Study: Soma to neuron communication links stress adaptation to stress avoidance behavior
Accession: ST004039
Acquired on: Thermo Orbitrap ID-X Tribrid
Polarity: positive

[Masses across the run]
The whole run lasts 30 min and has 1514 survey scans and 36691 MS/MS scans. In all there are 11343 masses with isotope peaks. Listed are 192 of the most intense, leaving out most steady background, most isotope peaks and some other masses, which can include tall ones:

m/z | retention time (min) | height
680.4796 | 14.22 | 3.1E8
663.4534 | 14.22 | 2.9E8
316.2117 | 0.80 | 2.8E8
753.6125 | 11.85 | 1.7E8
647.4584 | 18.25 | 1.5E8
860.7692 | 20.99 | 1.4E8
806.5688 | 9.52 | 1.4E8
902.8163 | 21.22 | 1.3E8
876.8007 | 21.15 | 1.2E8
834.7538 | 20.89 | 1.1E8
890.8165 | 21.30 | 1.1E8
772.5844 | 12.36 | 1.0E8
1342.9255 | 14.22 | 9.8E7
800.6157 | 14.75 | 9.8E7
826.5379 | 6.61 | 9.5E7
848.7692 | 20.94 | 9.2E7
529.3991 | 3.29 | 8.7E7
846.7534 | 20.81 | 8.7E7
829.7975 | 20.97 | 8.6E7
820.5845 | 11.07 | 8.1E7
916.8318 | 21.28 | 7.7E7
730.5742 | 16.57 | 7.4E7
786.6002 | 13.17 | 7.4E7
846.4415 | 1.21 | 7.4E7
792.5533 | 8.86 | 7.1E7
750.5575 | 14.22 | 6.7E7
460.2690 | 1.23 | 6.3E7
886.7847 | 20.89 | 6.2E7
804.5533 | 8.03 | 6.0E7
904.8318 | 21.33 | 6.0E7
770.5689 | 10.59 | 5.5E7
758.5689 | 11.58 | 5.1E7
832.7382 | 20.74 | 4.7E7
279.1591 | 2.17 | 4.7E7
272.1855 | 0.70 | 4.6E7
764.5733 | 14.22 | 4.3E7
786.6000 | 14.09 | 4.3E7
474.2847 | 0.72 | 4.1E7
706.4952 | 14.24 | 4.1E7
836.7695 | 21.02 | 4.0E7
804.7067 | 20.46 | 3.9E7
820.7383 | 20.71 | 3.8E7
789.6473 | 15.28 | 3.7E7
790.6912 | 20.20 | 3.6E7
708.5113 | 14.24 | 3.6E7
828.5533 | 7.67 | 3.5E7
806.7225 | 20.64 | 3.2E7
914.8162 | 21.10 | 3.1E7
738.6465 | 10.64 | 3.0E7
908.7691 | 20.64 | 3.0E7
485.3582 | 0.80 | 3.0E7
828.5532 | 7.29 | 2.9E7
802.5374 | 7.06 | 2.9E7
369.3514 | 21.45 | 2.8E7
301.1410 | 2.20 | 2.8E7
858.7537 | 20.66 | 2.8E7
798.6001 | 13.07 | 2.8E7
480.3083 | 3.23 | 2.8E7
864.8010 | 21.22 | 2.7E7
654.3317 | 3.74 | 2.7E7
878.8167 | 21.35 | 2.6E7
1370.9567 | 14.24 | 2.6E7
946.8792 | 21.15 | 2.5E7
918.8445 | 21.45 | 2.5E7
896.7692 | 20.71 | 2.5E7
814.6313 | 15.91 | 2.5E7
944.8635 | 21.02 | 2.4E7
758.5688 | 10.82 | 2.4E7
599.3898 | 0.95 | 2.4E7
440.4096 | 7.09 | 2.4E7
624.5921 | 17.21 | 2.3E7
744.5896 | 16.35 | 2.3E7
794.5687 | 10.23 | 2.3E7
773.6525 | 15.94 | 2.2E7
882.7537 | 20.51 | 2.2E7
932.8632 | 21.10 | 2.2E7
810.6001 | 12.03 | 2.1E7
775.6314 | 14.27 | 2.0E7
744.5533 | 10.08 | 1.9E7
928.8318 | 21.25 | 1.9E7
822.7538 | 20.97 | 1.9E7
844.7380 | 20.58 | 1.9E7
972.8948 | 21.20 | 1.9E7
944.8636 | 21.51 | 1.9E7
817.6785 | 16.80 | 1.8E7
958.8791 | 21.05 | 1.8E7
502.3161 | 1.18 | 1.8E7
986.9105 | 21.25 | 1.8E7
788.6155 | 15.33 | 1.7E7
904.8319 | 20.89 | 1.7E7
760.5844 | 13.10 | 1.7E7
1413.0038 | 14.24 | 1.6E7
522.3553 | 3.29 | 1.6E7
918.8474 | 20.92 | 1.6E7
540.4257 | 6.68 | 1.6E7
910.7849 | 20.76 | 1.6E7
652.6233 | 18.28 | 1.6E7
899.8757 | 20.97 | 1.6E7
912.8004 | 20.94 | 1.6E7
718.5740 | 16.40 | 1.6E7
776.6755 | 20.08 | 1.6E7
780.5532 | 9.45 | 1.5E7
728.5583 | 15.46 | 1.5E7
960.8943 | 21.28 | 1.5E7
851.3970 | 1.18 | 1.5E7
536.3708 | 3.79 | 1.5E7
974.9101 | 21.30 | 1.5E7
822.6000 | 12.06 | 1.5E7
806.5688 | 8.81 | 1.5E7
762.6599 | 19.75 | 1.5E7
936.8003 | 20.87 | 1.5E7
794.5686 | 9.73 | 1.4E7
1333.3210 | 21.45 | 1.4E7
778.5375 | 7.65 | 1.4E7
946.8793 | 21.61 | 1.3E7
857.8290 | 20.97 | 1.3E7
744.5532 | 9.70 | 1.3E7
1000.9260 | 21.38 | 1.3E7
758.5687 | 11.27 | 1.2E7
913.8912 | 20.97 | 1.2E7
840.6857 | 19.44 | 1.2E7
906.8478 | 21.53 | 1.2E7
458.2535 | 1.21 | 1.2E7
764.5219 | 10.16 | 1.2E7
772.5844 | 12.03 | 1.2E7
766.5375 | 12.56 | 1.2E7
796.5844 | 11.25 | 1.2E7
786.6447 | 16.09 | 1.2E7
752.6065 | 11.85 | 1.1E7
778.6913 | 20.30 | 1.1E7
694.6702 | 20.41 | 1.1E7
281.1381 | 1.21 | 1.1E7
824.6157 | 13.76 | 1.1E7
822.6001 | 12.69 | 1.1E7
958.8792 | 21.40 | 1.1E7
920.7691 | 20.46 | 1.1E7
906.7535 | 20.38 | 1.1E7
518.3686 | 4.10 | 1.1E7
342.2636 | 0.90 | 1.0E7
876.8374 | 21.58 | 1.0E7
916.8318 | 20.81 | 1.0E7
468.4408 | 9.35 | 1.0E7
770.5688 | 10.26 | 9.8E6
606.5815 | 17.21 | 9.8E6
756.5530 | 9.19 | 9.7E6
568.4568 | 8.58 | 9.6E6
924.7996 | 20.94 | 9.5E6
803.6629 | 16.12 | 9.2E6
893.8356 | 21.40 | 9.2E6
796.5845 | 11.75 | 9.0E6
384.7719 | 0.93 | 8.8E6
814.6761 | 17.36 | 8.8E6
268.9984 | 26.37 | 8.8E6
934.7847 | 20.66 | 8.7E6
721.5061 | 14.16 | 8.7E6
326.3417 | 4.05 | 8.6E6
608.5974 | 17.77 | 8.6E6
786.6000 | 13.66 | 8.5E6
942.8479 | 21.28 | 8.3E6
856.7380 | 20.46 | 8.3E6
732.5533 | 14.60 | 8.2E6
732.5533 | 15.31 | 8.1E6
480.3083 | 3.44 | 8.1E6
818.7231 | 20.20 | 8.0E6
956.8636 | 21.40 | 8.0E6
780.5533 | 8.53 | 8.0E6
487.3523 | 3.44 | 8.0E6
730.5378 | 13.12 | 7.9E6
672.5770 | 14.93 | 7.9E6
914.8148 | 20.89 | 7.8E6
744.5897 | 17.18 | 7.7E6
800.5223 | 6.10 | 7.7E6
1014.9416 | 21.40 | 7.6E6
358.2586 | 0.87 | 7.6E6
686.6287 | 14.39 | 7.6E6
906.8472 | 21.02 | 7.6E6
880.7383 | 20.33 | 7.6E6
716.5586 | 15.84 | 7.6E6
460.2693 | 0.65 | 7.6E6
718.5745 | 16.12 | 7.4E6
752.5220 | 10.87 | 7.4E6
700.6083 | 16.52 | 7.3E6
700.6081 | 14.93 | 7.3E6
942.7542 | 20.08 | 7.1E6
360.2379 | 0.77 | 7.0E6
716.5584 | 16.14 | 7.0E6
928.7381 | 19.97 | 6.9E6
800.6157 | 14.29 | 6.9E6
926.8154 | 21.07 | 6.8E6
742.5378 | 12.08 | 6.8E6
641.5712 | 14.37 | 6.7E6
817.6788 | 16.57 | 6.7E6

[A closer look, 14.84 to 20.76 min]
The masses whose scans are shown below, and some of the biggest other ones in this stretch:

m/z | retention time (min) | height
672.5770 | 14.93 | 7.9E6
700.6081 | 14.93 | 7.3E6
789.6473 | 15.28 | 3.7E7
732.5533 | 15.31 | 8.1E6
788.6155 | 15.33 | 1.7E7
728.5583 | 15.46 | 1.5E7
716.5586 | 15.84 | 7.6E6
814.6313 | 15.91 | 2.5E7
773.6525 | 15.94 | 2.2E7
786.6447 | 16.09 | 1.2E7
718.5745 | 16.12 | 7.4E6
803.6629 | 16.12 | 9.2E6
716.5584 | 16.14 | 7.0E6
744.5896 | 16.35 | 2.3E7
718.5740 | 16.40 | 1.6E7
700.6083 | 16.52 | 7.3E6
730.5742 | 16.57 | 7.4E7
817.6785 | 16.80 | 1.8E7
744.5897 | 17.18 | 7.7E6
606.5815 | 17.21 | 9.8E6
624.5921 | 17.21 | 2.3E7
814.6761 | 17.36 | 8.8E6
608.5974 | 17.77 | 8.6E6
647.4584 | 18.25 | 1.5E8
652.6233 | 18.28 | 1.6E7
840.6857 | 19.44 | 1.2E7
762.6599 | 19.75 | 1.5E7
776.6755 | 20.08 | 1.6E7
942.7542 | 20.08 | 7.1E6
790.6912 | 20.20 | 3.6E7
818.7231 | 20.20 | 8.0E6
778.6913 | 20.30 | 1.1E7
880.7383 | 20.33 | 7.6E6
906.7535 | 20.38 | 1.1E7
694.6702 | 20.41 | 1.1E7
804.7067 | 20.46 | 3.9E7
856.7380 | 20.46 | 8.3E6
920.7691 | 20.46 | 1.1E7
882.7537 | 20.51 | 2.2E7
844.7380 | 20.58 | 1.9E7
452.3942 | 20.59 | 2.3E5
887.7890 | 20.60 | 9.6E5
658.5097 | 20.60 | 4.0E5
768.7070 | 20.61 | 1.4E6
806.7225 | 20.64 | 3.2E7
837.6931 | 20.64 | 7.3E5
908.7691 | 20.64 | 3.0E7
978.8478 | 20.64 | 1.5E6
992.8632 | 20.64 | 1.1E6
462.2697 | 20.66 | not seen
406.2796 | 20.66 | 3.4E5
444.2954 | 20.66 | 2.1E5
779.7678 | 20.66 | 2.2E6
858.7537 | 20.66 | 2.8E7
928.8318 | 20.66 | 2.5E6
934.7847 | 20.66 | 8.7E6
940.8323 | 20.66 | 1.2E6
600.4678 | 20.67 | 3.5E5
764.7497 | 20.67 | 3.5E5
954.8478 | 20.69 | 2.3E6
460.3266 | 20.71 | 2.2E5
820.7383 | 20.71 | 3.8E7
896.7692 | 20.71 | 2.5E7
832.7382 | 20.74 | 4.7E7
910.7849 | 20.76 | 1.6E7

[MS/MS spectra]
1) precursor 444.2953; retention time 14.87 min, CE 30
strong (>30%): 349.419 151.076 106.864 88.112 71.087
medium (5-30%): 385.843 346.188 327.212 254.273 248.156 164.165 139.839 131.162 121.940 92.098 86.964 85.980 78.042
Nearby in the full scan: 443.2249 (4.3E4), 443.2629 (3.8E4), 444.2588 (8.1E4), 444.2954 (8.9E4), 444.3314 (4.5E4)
By mass alone: 88.112 C5H14N+. The spectrum may be mixed.

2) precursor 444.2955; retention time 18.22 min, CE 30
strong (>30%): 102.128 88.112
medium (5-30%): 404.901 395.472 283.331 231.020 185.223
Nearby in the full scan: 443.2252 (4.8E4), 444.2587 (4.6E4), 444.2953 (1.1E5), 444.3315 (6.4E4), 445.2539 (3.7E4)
By mass alone: 102.128 C6H16N+, 88.112 C5H14N+. Ranked ion formulas (unconfirmed): C23H42NO7+ 0.50. The spectrum may be mixed.

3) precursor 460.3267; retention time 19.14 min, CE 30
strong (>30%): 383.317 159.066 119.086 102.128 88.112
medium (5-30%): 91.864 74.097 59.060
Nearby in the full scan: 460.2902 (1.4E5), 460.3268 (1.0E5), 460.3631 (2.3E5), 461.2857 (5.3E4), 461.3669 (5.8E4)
By mass alone: 119.086 C9H11+, 88.112 C5H14N+, 74.097 C4H12N+, 59.060 C2H7N2+. The spectrum may be mixed.

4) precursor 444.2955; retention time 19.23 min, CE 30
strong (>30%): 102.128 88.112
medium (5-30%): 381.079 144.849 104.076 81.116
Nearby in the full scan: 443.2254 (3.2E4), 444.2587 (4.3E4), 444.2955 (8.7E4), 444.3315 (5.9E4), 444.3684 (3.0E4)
By mass alone: 102.128 C6H16N+, 88.112 C5H14N+. Ranked ion formulas (unconfirmed): C23H42NO7+ 0.16. The spectrum may be mixed.

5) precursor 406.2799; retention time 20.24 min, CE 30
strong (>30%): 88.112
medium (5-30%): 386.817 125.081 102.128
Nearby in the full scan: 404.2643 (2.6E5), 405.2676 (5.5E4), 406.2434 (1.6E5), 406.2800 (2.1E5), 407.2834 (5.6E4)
Tentative composition C20H40NO7+. This ion alone may not settle the call.

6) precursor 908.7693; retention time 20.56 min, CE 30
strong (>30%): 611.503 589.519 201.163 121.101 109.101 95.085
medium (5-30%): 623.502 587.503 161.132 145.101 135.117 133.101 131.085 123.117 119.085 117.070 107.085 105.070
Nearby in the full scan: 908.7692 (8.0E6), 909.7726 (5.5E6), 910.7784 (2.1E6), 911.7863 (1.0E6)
triacylglycerol; TG 55:7; C58H98O6; [M+NH4]+.

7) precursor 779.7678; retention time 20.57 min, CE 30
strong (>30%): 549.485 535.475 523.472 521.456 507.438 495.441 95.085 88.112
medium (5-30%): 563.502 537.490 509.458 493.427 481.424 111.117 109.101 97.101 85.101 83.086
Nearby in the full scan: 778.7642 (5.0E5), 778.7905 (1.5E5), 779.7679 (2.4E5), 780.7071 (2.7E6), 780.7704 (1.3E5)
Tentative composition C50H100NO4+. The selected precursor is its M+1 isotope peak.

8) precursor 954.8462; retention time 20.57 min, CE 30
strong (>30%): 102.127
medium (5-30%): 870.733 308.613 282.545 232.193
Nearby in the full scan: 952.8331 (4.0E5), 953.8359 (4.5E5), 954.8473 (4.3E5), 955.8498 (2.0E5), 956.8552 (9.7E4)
Tentative composition C61H112NO6+. This scan alone may not settle the call.

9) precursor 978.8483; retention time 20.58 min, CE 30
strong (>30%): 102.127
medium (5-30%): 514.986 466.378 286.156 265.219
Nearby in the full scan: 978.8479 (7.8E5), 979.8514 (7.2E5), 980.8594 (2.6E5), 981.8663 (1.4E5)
Tentative composition C63H112NO6+.

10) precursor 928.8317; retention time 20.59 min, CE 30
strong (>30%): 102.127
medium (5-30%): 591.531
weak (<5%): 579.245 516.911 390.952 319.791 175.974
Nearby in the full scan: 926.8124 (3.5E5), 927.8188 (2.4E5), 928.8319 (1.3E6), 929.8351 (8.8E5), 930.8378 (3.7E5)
Tentative composition C59H110NO6+.

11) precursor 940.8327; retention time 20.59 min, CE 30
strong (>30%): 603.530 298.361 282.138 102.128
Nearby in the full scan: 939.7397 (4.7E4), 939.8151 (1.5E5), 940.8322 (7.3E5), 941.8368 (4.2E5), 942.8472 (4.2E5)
Tentative composition C60H110NO6+.

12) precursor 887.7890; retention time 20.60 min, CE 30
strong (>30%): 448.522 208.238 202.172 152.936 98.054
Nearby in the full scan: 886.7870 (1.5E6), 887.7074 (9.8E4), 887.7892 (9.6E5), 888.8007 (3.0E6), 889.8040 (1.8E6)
Tentative composition C56H104NO6+. The selected precursor is its M+1 isotope peak.

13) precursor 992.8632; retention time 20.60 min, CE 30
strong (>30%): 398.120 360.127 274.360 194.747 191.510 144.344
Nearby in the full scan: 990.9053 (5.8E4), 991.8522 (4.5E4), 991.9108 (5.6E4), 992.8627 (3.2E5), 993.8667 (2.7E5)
Tentative composition C64H114NO6+. This scan alone may not settle the call. Much of the strong signal is not assigned to this ion.

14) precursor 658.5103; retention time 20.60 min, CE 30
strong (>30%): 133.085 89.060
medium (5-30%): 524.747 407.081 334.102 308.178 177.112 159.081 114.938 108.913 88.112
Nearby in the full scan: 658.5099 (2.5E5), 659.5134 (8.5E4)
Tentative composition C33H72NO11+.

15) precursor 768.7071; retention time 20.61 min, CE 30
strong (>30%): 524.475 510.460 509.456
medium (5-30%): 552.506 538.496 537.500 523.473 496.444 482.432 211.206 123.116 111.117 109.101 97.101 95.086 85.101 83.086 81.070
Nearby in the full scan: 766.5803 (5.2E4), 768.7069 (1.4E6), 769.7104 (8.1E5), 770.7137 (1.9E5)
Lipid: TG 44:0 (C47H90O6, [M+NH4]+).

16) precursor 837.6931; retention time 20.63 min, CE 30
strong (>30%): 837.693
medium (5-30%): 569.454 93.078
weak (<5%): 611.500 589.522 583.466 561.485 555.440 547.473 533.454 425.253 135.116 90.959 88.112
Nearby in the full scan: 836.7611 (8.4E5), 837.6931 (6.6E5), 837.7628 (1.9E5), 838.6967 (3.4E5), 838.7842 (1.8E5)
Likely formula C52H94O6 ([M+Na]+, ion C52H94NaO6+).

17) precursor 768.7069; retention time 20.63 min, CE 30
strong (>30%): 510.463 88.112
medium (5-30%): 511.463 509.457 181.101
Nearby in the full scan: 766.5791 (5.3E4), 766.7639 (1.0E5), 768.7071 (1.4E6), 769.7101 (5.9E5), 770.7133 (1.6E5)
Ion formula C47H94NO6+; adduct and structure open.

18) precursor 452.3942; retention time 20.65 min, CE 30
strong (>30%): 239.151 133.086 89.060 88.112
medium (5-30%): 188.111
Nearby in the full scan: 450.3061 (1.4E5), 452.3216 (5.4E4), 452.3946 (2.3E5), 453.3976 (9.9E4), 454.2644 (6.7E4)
Tentative composition C24H54NO6+. Likely class: Organooxygen compounds. This scan alone may not settle the call.

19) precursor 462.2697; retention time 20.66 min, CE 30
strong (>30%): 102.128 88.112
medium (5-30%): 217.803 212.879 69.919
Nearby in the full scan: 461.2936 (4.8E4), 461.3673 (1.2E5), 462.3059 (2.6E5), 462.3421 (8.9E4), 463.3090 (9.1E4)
By mass alone: 102.128 C6H16N+, 88.112 C5H14N+. Ranked ion formulas (unconfirmed): C22H40NO9+ 0.46.

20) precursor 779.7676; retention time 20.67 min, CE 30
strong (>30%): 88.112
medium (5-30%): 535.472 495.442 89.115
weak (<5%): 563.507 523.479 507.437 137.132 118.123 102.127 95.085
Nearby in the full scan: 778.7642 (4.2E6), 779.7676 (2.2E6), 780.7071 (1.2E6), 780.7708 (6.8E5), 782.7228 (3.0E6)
Tentative composition C50H100NO4+. The selected precursor is its M+1 isotope peak.

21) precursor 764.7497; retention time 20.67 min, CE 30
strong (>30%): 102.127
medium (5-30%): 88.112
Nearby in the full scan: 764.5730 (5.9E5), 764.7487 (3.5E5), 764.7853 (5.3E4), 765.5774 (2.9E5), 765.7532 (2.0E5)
Tentative composition C49H98NO4+. This scan alone may not settle the call. The spectrum may be mixed.

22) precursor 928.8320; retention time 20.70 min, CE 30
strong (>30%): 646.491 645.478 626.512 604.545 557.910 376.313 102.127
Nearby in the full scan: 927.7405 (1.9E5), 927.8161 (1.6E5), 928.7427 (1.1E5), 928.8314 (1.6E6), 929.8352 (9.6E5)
Tentative composition C59H110NO6+.

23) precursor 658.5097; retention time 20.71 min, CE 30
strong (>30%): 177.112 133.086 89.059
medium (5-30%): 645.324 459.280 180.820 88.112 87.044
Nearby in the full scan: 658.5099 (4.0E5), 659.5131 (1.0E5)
Likely formula C33H68O11 ([M+NH4]+, ion C33H72NO11+).
Candidates for C33H68O11 [M+NH4]+, with the chance of each:
- 0.23 C13-Alcohol-10-ethoxylate, CCCCCCCCCCCCCOCCOCCOCCOCCOCCOCCOCCOCCOCCOCCO
- 0.20 CCCCCCCCCCCC(C)OCCOCCOCCOCCOCCOCCOCCOCCOCCOCCO
- 0.05 CC(C)CCCCCCCCCCOCCOCCOCCOCCOCCOCCOCCOCCOCCOCCO
- 0.52 other

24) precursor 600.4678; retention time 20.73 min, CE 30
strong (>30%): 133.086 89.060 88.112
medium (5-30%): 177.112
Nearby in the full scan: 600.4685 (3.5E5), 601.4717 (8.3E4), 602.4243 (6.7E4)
Tentative composition C30H66NO10+.

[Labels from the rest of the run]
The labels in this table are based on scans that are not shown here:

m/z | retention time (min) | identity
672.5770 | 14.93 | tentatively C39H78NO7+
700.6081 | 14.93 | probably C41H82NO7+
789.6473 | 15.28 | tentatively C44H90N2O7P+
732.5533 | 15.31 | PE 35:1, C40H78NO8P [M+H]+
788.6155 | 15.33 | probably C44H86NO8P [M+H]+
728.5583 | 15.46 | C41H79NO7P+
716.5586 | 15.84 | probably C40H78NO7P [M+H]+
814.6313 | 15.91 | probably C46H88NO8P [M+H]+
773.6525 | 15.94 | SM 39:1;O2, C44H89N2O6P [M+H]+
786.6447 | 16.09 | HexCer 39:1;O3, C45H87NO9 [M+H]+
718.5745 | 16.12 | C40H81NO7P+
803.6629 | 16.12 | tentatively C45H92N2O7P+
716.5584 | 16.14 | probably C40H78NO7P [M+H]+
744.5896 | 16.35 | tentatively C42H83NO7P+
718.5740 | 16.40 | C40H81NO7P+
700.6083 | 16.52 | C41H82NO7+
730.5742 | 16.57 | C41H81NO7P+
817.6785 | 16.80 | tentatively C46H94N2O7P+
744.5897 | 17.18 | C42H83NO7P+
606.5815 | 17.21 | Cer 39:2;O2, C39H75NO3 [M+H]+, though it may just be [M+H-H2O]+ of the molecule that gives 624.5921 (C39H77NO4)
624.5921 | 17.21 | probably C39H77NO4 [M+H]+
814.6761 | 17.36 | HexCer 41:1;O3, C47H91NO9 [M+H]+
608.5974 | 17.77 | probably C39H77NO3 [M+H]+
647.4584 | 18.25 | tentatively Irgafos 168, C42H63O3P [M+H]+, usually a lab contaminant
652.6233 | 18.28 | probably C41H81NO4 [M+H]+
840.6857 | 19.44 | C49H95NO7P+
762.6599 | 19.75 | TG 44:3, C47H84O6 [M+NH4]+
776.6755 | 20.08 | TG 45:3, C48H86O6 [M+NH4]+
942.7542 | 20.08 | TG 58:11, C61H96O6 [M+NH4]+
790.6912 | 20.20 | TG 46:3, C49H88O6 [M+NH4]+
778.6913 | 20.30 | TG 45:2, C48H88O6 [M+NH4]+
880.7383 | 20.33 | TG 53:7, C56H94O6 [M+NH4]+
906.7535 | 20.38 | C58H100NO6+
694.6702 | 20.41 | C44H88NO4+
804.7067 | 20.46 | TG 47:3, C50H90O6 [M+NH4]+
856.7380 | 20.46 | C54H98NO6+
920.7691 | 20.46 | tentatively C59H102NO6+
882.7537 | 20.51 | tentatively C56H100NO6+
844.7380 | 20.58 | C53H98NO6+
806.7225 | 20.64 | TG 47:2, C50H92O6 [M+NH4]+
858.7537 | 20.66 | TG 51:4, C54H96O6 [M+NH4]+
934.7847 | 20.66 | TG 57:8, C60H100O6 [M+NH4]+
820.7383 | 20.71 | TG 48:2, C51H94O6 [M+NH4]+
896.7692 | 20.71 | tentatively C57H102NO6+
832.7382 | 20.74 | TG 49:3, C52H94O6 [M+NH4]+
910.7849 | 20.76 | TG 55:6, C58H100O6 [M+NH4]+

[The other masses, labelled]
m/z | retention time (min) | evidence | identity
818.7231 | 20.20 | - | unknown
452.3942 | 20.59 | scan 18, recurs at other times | tentatively C24H54NO6+ (perhaps background, or a peak's tail)
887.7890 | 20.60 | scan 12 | perhaps an isotope peak of C56H104NO6+
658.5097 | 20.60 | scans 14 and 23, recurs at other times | probably C33H68O11 [M+NH4]+ (perhaps background, or a peak's tail)
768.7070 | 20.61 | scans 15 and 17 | TG 44:0, C47H90O6 [M+NH4]+
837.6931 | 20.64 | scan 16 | probably C52H94O6 [M+Na]+
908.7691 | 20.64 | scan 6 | TG 55:7, C58H98O6 [M+NH4]+
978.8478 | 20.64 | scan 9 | tentatively C63H112NO6+
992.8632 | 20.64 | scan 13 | tentatively C64H114NO6+ (the spectrum may be mixed)
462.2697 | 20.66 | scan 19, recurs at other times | unknown (perhaps background, or a peak's tail)
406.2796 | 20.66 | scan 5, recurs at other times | tentatively C20H40NO7+ (perhaps background, or a peak's tail)
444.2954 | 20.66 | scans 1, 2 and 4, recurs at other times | unknown (perhaps background, or a peak's tail)
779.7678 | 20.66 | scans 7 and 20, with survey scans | probably an isotope peak of 778.7642
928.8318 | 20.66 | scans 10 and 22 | tentatively C59H110NO6+
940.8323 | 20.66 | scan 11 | tentatively C60H110NO6+
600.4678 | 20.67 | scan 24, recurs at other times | tentatively C30H66NO10+ (perhaps background, or a peak's tail)
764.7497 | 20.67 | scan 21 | tentatively C49H98NO4+ (the spectrum may be mixed)
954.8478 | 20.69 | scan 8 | tentatively C61H112NO6+
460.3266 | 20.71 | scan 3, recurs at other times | unknown (perhaps background, or a peak's tail)